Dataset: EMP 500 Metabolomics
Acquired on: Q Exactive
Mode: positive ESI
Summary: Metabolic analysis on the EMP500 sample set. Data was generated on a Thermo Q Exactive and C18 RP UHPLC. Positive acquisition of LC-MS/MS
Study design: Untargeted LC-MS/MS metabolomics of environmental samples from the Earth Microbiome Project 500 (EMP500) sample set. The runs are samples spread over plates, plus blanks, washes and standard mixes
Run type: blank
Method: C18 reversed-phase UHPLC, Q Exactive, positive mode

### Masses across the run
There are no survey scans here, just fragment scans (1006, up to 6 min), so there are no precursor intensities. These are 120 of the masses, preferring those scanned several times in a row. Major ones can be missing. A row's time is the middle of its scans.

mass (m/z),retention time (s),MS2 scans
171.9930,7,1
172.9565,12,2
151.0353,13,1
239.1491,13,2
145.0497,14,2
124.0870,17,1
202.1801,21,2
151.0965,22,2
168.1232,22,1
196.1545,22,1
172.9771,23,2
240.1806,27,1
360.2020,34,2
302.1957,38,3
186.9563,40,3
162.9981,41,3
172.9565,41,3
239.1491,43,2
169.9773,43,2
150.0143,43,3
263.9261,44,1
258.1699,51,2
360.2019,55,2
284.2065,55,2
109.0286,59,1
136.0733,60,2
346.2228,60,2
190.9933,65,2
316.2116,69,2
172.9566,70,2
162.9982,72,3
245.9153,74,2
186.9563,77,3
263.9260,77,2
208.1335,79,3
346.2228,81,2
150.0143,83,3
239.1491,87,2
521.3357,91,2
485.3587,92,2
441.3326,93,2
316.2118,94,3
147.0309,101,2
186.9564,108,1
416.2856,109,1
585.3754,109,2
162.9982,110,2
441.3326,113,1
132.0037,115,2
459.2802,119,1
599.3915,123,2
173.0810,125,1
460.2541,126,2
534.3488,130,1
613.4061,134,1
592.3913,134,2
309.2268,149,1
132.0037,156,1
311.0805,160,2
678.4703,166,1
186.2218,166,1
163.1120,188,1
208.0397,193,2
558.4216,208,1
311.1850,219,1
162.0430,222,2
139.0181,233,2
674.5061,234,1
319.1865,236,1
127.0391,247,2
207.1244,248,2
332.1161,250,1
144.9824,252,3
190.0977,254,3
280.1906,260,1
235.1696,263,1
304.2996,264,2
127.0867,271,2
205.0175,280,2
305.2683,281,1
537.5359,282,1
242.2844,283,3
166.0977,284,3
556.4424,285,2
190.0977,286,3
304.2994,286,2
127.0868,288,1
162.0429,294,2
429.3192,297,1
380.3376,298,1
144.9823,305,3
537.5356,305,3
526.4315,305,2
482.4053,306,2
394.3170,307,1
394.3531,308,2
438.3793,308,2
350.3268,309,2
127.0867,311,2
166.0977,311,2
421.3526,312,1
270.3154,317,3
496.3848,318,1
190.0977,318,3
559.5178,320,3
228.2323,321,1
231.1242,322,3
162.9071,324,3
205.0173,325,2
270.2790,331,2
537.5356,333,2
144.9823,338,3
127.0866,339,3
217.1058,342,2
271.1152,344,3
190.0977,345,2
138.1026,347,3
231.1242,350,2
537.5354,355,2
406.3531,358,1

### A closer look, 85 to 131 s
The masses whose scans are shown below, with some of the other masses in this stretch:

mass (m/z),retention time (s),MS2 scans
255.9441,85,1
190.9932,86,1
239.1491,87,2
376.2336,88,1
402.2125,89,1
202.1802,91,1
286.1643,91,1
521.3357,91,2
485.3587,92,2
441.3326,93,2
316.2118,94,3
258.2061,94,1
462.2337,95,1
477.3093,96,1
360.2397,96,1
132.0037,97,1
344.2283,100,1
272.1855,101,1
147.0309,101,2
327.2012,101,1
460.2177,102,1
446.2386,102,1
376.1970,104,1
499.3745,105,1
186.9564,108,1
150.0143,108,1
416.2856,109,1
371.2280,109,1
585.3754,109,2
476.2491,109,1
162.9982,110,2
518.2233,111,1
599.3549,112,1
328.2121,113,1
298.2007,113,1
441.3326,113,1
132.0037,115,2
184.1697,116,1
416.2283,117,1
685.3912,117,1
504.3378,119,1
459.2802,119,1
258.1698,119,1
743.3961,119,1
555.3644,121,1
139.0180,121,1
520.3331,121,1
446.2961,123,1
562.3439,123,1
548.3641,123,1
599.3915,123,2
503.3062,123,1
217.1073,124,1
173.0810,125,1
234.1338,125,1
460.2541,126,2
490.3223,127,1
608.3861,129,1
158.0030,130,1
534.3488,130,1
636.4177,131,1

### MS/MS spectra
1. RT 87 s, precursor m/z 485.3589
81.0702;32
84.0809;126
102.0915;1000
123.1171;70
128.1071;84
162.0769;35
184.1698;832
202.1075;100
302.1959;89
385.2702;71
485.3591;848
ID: Ion C26H49N2O6+, likely [M+H]+ of C26H48N2O6; structure open. Estimated probability 0.98. Likely class: Piperidines.
Fragment ions:
  84.0809 C5H10N+
  102.0915 C5H12NO+
  123.1171 C9H15+
  128.1071 C7H14NO+
  184.1698 C11H22NO+
  202.1075 C9H16NO4+
  302.1959 C15H28NO5+
  385.2702 C20H37N2O5+
  485.3591 C26H49N2O6+ (precursor)
Ranked candidates for C26H48N2O6 [M+H]+:
  CC1(C)CC(OC(=O)CCC(=O)OC2CC(C)(C)N(CCO)C(C)(C)C2)CC(C)(C)N1CCO (0.49)
  CCON1C(C)(C)CC(OC(=O)CCC(=O)OC2CC(C)(C)N(OCC)C(C)(C)C2)CC1(C)C (0.05)
  something else (0.46)

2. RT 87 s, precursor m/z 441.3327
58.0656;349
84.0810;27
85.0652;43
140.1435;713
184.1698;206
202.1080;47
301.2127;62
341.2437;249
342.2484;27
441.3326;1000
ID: Ion C24H45N2O5+, likely [M+H]+ of C24H44N2O5; structure open. Estimated probability 0.99.
Fragment ions:
  58.0656 C3H8N+
  85.0652 C5H9O+
  140.1435 C9H18N+
  184.1698 C11H22NO+
  202.1080 C9H16NO4+
  301.2127 C15H29N2O4+
  341.2437 C18H33N2O4+
  441.3326 C24H45N2O5+ (precursor)

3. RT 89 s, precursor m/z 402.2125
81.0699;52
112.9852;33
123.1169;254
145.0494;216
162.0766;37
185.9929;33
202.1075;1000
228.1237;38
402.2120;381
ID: Ion C19H32NO8+, likely [M+H]+ of C19H31NO8; structure open. Estimated probability 0.97. Likely class: Carboxylic acids and derivatives.
Fragment ions:
  81.0699 C6H9+
  123.1169 C9H15+
  145.0494 C6H9O4+
  202.1075 C9H16NO4+
  402.2120 C19H32NO8+ (precursor)
Ranked candidates for C19H31NO8 [M+H]+:
  CC1(C)CC(OC(=O)CCC(=O)O)CC(C)(C)N1CCOC(=O)CCC(=O)O (in silico) (0.22)
  something else (0.78)

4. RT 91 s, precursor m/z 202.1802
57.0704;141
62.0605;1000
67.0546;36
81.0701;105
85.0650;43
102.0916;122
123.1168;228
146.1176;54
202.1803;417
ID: Formula C11H23NO2, ion [M+H]+. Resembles 4-Hydroxy-1-(2-hydroxyethyl)-2,2,6,6-tetramethylpiperidine (C1(C)(C)CC(O)CC(C)(C)N1CCO) but not peak for peak; possibly an isomer.
Fragment ions:
  57.0704 C4H9+
  62.0605 C2H8NO+
  67.0546 C5H7+
  81.0701 C6H9+
  85.0650 C5H9O+
  102.0916 C5H12NO+
  123.1168 C9H15+
  146.1176 C7H16NO2+ (C4H8 lost)
  202.1803 C11H24NO2+ (precursor)

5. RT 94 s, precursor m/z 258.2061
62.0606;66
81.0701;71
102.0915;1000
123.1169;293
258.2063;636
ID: Ion C14H28NO3+, likely [M+H]+ of C14H27NO3; structure open. Estimated probability 0.77.
Fragment ions:
  62.0606 C2H8NO+
  81.0701 C6H9+
  102.0915 C5H12NO+
  123.1169 C9H15+
  258.2063 C14H28NO3+ (precursor)
Ranked candidates for C14H27NO3 [M+H]+:
  CCC(=O)OC1CC(C)(C)N(CCO)C(C)(C)C1 (in silico) (0.06)
  CCOC(=O)C1CC(C)(C)N(CCO)C(C)(C)C1 (0.06)
  something else (0.88)

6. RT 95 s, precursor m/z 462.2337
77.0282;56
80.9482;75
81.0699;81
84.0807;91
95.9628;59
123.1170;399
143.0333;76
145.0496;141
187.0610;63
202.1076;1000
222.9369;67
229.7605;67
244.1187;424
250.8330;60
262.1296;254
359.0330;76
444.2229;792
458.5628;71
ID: Ion formula C21H36NO10+; adduct and structure open. Estimated probability 0.93.
Fragment ions:
  81.0699 C6H9+
  84.0807 C5H10N+
  123.1170 C9H15+
  143.0333 C6H7O4+
  145.0496 C6H9O4+
  187.0610 C8H11O5+
  202.1076 C9H16NO4+
  244.1187 C11H18NO5+
  262.1296 C11H20NO6+
  444.2229 C21H34NO9+ (H2O lost)

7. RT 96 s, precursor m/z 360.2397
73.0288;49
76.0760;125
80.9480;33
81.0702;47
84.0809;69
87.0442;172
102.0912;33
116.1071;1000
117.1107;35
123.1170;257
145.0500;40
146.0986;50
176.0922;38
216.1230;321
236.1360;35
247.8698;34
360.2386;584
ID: Ion C18H34NO6+, likely [M+H]+ of C18H33NO6; structure open. Estimated probability 0.92.
Fragment ions:
  73.0288 C3H5O2+
  76.0760 C3H10NO+
  81.0702 C6H9+
  84.0809 C5H10N+
  87.0442 C4H7O2+
  116.1071 C6H14NO+
  123.1170 C9H15+
  216.1230 C10H18NO4+
  360.2386 C18H34NO6+ (precursor)

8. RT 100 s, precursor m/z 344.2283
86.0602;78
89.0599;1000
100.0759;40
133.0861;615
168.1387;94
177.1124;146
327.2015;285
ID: [M+NH4]+ of C14H30O8: heptaethylene glycol, OCCOCCOCCOCCOCCOCCOCCO. Estimated probability 0.96. Likely class: Organooxygen compounds.
Fragment ions:
  89.0599 C4H9O2+ from *CCOCCO
  133.0861 C6H13O3+ from *CCOCCOCCO
  168.1387 C10H18NO+
  177.1124 C8H17O4+ from *CCOCCOCCOCCO
  327.2015 C14H31O8+ (NH3 lost)
Ranked candidates for C14H30O8 [M+NH4]+:
  heptaethylene glycol, OCCOCCOCCOCCOCCOCCOCCO (0.96)
  something else (0.04)

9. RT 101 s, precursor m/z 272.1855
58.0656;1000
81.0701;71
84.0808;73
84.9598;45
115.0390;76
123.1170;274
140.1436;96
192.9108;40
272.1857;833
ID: Ion C14H26NO4+, likely [M+H]+ of C14H25NO4; structure open. Estimated probability 0.98. Likely class: Fatty Acyls.
Fragment ions:
  58.0656 C3H8N+
  81.0701 C6H9+
  84.0808 C5H10N+
  115.0390 C5H7O3+
  123.1170 C9H15+
  140.1436 C9H18N+
  272.1857 C14H26NO4+ (precursor)
Ranked candidates for C14H25NO4 [M+H]+:
  COC(=O)CCC(=O)OC1CC(C)(C)NC(C)(C)C1 (0.25)
  CC1(C)CC(OC(=O)CCCC(=O)O)CC(C)(C)N1 (0.23)
  CC(CC(=O)OC1CC(C)(C)NC(C)(C)C1)C(=O)O (0.04)
  something else (0.48)

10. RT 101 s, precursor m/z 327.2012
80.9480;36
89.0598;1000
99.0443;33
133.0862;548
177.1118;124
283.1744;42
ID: Elutes with scan 8, and the two masses fit one molecule, C14H30O8, as [M+NH4]+ there and [M+H]+ here. [M+H]+ of C14H30O8: heptaethylene glycol, OCCOCCOCCOCCOCCOCCOCCO. Estimated probability 0.97. Likely class: Organooxygen compounds.
Fragment ions:
  89.0598 C4H9O2+ from *CCOCCO
  133.0862 C6H13O3+ from *CCOCCOCCO
  177.1118 C8H17O4+ from *CCOCCOCCOCCO
  283.1744 C12H27O7+ (C2H4O lost)
Ranked candidates for C14H30O8 [M+H]+:
  heptaethylene glycol, OCCOCCOCCOCCOCCOCCOCCO (0.97)
  something else (0.03)

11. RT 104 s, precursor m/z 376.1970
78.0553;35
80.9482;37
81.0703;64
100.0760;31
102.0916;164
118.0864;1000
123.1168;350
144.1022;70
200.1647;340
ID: Ion formula C17H30NO8+; adduct and structure open. Estimated probability 0.98.
Fragment ions:
  81.0703 C6H9+
  102.0916 C5H12NO+
  118.0864 C5H12NO2+
  123.1168 C9H15+
  144.1022 C7H14NO2+
  200.1647 C11H22NO2+

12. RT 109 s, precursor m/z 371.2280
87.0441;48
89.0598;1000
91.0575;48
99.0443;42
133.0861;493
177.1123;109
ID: [M+H]+ of C16H34O9: Octaethylene glycol, OCCOCCOCCOCCOCCOCCOCCOCCO. Estimated probability 0.92. Likely class: Organooxygen compounds.
Fragment ions:
  87.0441 C4H7O2+
  89.0598 C4H9O2+ from *CCOCCO
  99.0443 C5H7O2+
  133.0861 C6H13O3+ from *CCOCCOCCO
  177.1123 C8H17O4+ from *CCOCCOCCOCCO
Ranked candidates for C16H34O9 [M+H]+:
  Octaethylene glycol, OCCOCCOCCOCCOCCOCCOCCOCCO (0.92)
  something else (0.08)

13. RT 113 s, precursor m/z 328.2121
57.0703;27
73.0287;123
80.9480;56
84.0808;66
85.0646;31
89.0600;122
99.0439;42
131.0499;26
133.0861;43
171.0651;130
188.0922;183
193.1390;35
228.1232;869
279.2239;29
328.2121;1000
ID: Tentative composition C17H30NO5+. Estimated probability 0.53.
Fragment ions:
  73.0287 C3H5O2+
  84.0808 C5H10N+
  99.0439 C5H7O2+
  171.0651 C8H11O4+
  188.0922 C8H14NO4+
  228.1232 C11H18NO4+
  328.2121 C17H30NO5+ (precursor)

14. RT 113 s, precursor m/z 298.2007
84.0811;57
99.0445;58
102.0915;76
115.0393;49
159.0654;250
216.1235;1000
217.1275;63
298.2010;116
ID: Ion formula C16H28NO4+; adduct and structure open. Estimated probability 1.00.
Fragment ions:
  84.0811 C5H10N+
  99.0445 C5H7O2+
  102.0915 C5H12NO+
  115.0393 C5H7O3+
  159.0654 C7H11O4+
  216.1235 C10H18NO4+ (C6H10 lost)
  298.2010 C16H28NO4+ (precursor)

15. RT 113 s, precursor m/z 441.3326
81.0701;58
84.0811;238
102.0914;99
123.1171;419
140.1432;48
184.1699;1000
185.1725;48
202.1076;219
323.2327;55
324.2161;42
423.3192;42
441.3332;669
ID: Ion C24H45N2O5+, likely [M+H]+ of C24H44N2O5; structure open. Estimated probability 0.86.
Fragment ions:
  81.0701 C6H9+
  84.0811 C5H10N+
  102.0914 C5H12NO+
  123.1171 C9H15+
  140.1432 C9H18N+
  184.1699 C11H22NO+
  202.1076 C9H16NO4+
  323.2327 C18H31N2O3+
  324.2161 C18H30NO4+
  441.3332 C24H45N2O5+ (precursor)

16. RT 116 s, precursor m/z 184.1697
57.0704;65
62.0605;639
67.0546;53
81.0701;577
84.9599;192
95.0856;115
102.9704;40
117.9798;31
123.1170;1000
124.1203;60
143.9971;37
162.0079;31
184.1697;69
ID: Ion formula C11H22NO+; adduct and structure open. Estimated probability 0.99.
Fragment ions:
  57.0704 C4H9+
  62.0605 C2H8NO+
  67.0546 C5H7+
  81.0701 C6H9+
  95.0856 C7H11+ (C4H11NO lost)
  123.1170 C9H15+ (C2H7NO lost)
  184.1697 C11H22NO+ (precursor)

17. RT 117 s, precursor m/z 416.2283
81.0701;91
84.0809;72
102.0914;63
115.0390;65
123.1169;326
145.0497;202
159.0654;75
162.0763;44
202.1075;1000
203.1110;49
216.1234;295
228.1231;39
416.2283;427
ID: Ion C20H34NO8+, likely [M+H]+ of C20H33NO8; structure open. Estimated probability 0.94.
Fragment ions:
  81.0701 C6H9+
  84.0809 C5H10N+
  102.0914 C5H12NO+
  115.0390 C5H7O3+
  123.1169 C9H15+
  145.0497 C6H9O4+
  159.0654 C7H11O4+
  162.0763 C6H12NO4+
  202.1075 C9H16NO4+
  216.1234 C10H18NO4+
  416.2283 C20H34NO8+ (precursor)

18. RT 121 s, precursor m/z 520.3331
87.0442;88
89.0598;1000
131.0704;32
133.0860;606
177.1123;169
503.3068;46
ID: Neutral formula C22H46O12 ([M+NH4]+); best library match undecaethylene glycol, SMILES OCCOCCOCCOCCOCCOCCOCCOCCOCCOCCOCCO. (Organic oxygen compounds / Organooxygen compounds).
Fragment ions:
  87.0442 C4H7O2+
  89.0598 C4H9O2+ from *CCOCCO
  131.0704 C6H11O3+
  133.0860 C6H13O3+ from *CCOCCOCCO
  177.1123 C8H17O4+ from *CCOCCOCCOCCO
  503.3068 C22H47O12+ (NH3 lost)

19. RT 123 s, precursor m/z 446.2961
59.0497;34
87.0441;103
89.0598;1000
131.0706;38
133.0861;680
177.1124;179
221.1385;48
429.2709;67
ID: Ion C19H44NO10+, likely [M+NH4]+ of C19H40O10; structure open. Estimated probability 0.99. Likely class: Organooxygen compounds.
Fragment ions:
  87.0441 C4H7O2+
  89.0598 C4H9O2+
  133.0861 C6H13O3+
  177.1124 C8H17O4+
  221.1385 C10H21O5+
  429.2709 C19H41O10+ (NH3 lost)
Ranked candidates for C19H40O10 [M+NH4]+:
  CC(O)COCCOCCOCCOCCOCCOCCOCCOCCO (0.27)
  CC(CO)OCCOCCOCCOCCOCCOCCOCCOCCO (in silico) (0.09)
  nonaethylene glycol monomethyl ether, COCCOCCOCCOCCOCCOCCOCCOCCOCCO (0.07)
  OCCCOCCOCCOCCOCCOCCOCCOCCOCCO (in silico) (0.04)
  something else (0.53)

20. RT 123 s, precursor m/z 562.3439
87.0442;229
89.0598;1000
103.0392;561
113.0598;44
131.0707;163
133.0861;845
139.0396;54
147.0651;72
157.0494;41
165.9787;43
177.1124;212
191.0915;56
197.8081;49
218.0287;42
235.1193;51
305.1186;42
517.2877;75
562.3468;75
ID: Ion C24H52NO13+, likely [M+NH4]+ of C24H48O13; structure open. Estimated probability 0.98. Likely class: Carboxylic acids and derivatives.
Fragment ions:
  87.0442 C4H7O2+
  89.0598 C4H9O2+
  103.0392 C4H7O3+
  113.0598 C6H9O2+
  131.0707 C6H11O3+
  133.0861 C6H13O3+
  139.0396 C7H7O3+
  147.0651 C6H11O4+
  157.0494 C7H9O4+
  177.1124 C8H17O4+
  191.0915 C8H15O5+
  517.2877 C22H45O13+ (C2H7N lost)
  562.3468 C24H52NO13+ (precursor)
Ranked candidates for C24H48O13 [M+NH4]+:
  CCOC(=O)COCCOCCOCCOCCOCCOCCOCCOCCOCCOCCO (in silico) (0.19)
  COC(=O)CCOCCOCCOCCOCCOCCOCCOCCOCCOCCOCCO (0.03)
  something else (0.78)

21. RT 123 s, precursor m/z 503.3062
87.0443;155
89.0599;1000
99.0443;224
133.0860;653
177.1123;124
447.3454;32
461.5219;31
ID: Elutes with scan 18, and the two masses fit one molecule, C22H46O12, as [M+NH4]+ there and [M+H]+ here. [M+H]+, C22H46O12, OCCOCCOCCOCCOCCOCCOCCOCCOCCOCCOCCO, undecaethylene glycol [level 2]. Compound class: Organic oxygen compounds / Organooxygen compounds.
Fragment ions:
  87.0443 C4H7O2+
  89.0599 C4H9O2+ from *CCOCCO
  133.0860 C6H13O3+ from *CCOCCOCCO
  177.1123 C8H17O4+ from *CCOCCOCCOCCO

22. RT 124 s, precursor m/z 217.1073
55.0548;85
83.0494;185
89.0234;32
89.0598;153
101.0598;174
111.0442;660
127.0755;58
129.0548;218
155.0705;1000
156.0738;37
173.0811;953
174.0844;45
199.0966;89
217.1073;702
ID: Ion formula C10H17O5+; adduct and structure open. Estimated probability 0.99.
Fragment ions:
  55.0548 C4H7+
  83.0494 C5H7O+
  89.0598 C4H9O2+
  101.0598 C5H9O2+
  111.0442 C6H7O2+
  127.0755 C7H11O2+ (C3H6O3 lost)
  129.0548 C6H9O3+ (C4H8O2 lost)
  155.0705 C8H11O3+ (C2H6O2 lost)
  173.0811 C8H13O4+ (C2H4O lost)
  199.0966 C10H15O4+ (H2O lost)
  217.1073 C10H17O5+ (precursor)

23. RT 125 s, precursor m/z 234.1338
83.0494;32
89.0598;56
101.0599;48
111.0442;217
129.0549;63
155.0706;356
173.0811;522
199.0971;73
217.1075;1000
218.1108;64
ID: Ion formula C10H20NO5+; adduct and structure open. Estimated probability 1.00.
Fragment ions:
  89.0598 C4H9O2+
  101.0599 C5H9O2+
  111.0442 C6H7O2+
  129.0549 C6H9O3+
  155.0706 C8H11O3+
  173.0811 C8H13O4+ (C2H7NO lost)
  199.0971 C10H15O4+ (H2O + NH3 lost)
  217.1075 C10H17O5+ (NH3 lost)

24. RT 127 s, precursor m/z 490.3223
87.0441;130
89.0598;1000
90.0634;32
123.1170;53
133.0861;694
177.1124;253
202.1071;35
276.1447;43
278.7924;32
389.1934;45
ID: Ion C21H48NO11+, likely [M+NH4]+ of C21H44O11; structure open. Estimated probability 0.98. Likely class: Organooxygen compounds.
Fragment ions:
  87.0441 C4H7O2+
  89.0598 C4H9O2+
  123.1170 C9H15+
  133.0861 C6H13O3+
  177.1124 C8H17O4+

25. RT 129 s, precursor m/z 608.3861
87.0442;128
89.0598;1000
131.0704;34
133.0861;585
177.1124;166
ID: Level 3: C26H54O14 | [M+NH4]+ | HO-PEG13-OH or isomer | OCCOCCOCCOCCOCCOCCOCCOCCOCCOCCOCCOCCOCCO.
Fragment ions:
  87.0442 C4H7O2+
  89.0598 C4H9O2+
  133.0861 C6H13O3+
  177.1124 C8H17O4+

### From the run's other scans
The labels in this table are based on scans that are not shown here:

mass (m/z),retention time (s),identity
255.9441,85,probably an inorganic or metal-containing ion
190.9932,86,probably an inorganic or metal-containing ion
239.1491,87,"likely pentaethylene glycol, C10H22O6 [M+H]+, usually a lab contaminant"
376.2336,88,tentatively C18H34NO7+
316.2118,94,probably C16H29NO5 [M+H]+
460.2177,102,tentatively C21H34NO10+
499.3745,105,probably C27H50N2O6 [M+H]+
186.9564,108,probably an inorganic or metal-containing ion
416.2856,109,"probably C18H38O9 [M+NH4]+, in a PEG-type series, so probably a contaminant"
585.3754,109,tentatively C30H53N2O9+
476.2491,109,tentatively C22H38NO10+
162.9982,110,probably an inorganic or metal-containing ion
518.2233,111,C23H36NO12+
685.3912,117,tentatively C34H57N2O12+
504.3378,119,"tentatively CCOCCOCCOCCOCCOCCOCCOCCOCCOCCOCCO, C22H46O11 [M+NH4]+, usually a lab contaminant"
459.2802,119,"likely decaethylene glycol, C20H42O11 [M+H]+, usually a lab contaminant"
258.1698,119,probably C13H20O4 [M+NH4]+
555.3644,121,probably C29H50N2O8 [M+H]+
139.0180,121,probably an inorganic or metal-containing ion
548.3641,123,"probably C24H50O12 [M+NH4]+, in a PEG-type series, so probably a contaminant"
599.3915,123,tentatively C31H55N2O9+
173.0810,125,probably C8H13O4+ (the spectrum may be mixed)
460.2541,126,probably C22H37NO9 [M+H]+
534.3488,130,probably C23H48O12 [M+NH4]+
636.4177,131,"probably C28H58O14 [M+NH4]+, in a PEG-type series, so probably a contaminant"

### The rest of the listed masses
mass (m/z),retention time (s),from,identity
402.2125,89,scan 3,probably C19H31NO8 [M+H]+
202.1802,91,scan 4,"tentatively 4-Hydroxy-1-(2-hydroxyethyl)-2,2,6,6-tetramethylpiperidine or an isomer, C11H23NO2 [M+H]+, usually a lab contaminant"
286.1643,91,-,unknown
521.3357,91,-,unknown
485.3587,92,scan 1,probably C26H48N2O6 [M+H]+
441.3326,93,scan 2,probably C24H44N2O5 [M+H]+
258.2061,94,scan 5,probably C14H27NO3 [M+H]+
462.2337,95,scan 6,C21H36NO10+
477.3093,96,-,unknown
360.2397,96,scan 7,probably C18H33NO6 [M+H]+
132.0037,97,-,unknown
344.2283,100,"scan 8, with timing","probably [M+NH4]+ of the molecule that gives 327.2012 (heptaethylene glycol), usually a lab contaminant"
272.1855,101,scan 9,probably C14H25NO4 [M+H]+
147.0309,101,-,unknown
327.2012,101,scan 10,"heptaethylene glycol, C14H30O8 [M+H]+, usually a lab contaminant"
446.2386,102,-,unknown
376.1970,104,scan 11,C17H30NO8+
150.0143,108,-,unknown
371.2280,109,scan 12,"Octaethylene glycol, C16H34O9 [M+H]+, usually a lab contaminant"
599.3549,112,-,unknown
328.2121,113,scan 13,tentatively C17H30NO5+
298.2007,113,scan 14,C16H28NO4+
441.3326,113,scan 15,probably C24H44N2O5 [M+H]+
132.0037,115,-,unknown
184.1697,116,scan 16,C11H22NO+
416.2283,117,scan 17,probably C20H33NO8 [M+H]+
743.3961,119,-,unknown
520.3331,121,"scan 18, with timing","probably [M+NH4]+ of the molecule that gives 503.3062 (putatively undecaethylene glycol), usually a lab contaminant"
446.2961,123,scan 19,probably C19H40O10 [M+NH4]+
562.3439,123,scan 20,probably C24H48O13 [M+NH4]+
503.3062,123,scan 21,"putatively undecaethylene glycol, C22H46O12 [M+H]+, usually a lab contaminant"
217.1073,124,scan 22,C10H17O5+
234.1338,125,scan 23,C10H20NO5+
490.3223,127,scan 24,probably C21H44O11 [M+NH4]+
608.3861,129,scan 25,"tentatively HO-PEG13-OH or an isomer, C26H54O14 [M+NH4]+, usually a lab contaminant"
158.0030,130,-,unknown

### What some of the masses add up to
- At 101 s, 2 masses probably come from one molecule, heptaethylene glycol (C14H30O8), usually a lab contaminant: 327.2012 [M+H]+ and 344.2283 [M+NH4]+.
- At 123 s, 2 masses probably come from one molecule, putatively undecaethylene glycol (C22H46O12), usually a lab contaminant: 503.3062 [M+H]+ and 520.3331 [M+NH4]+.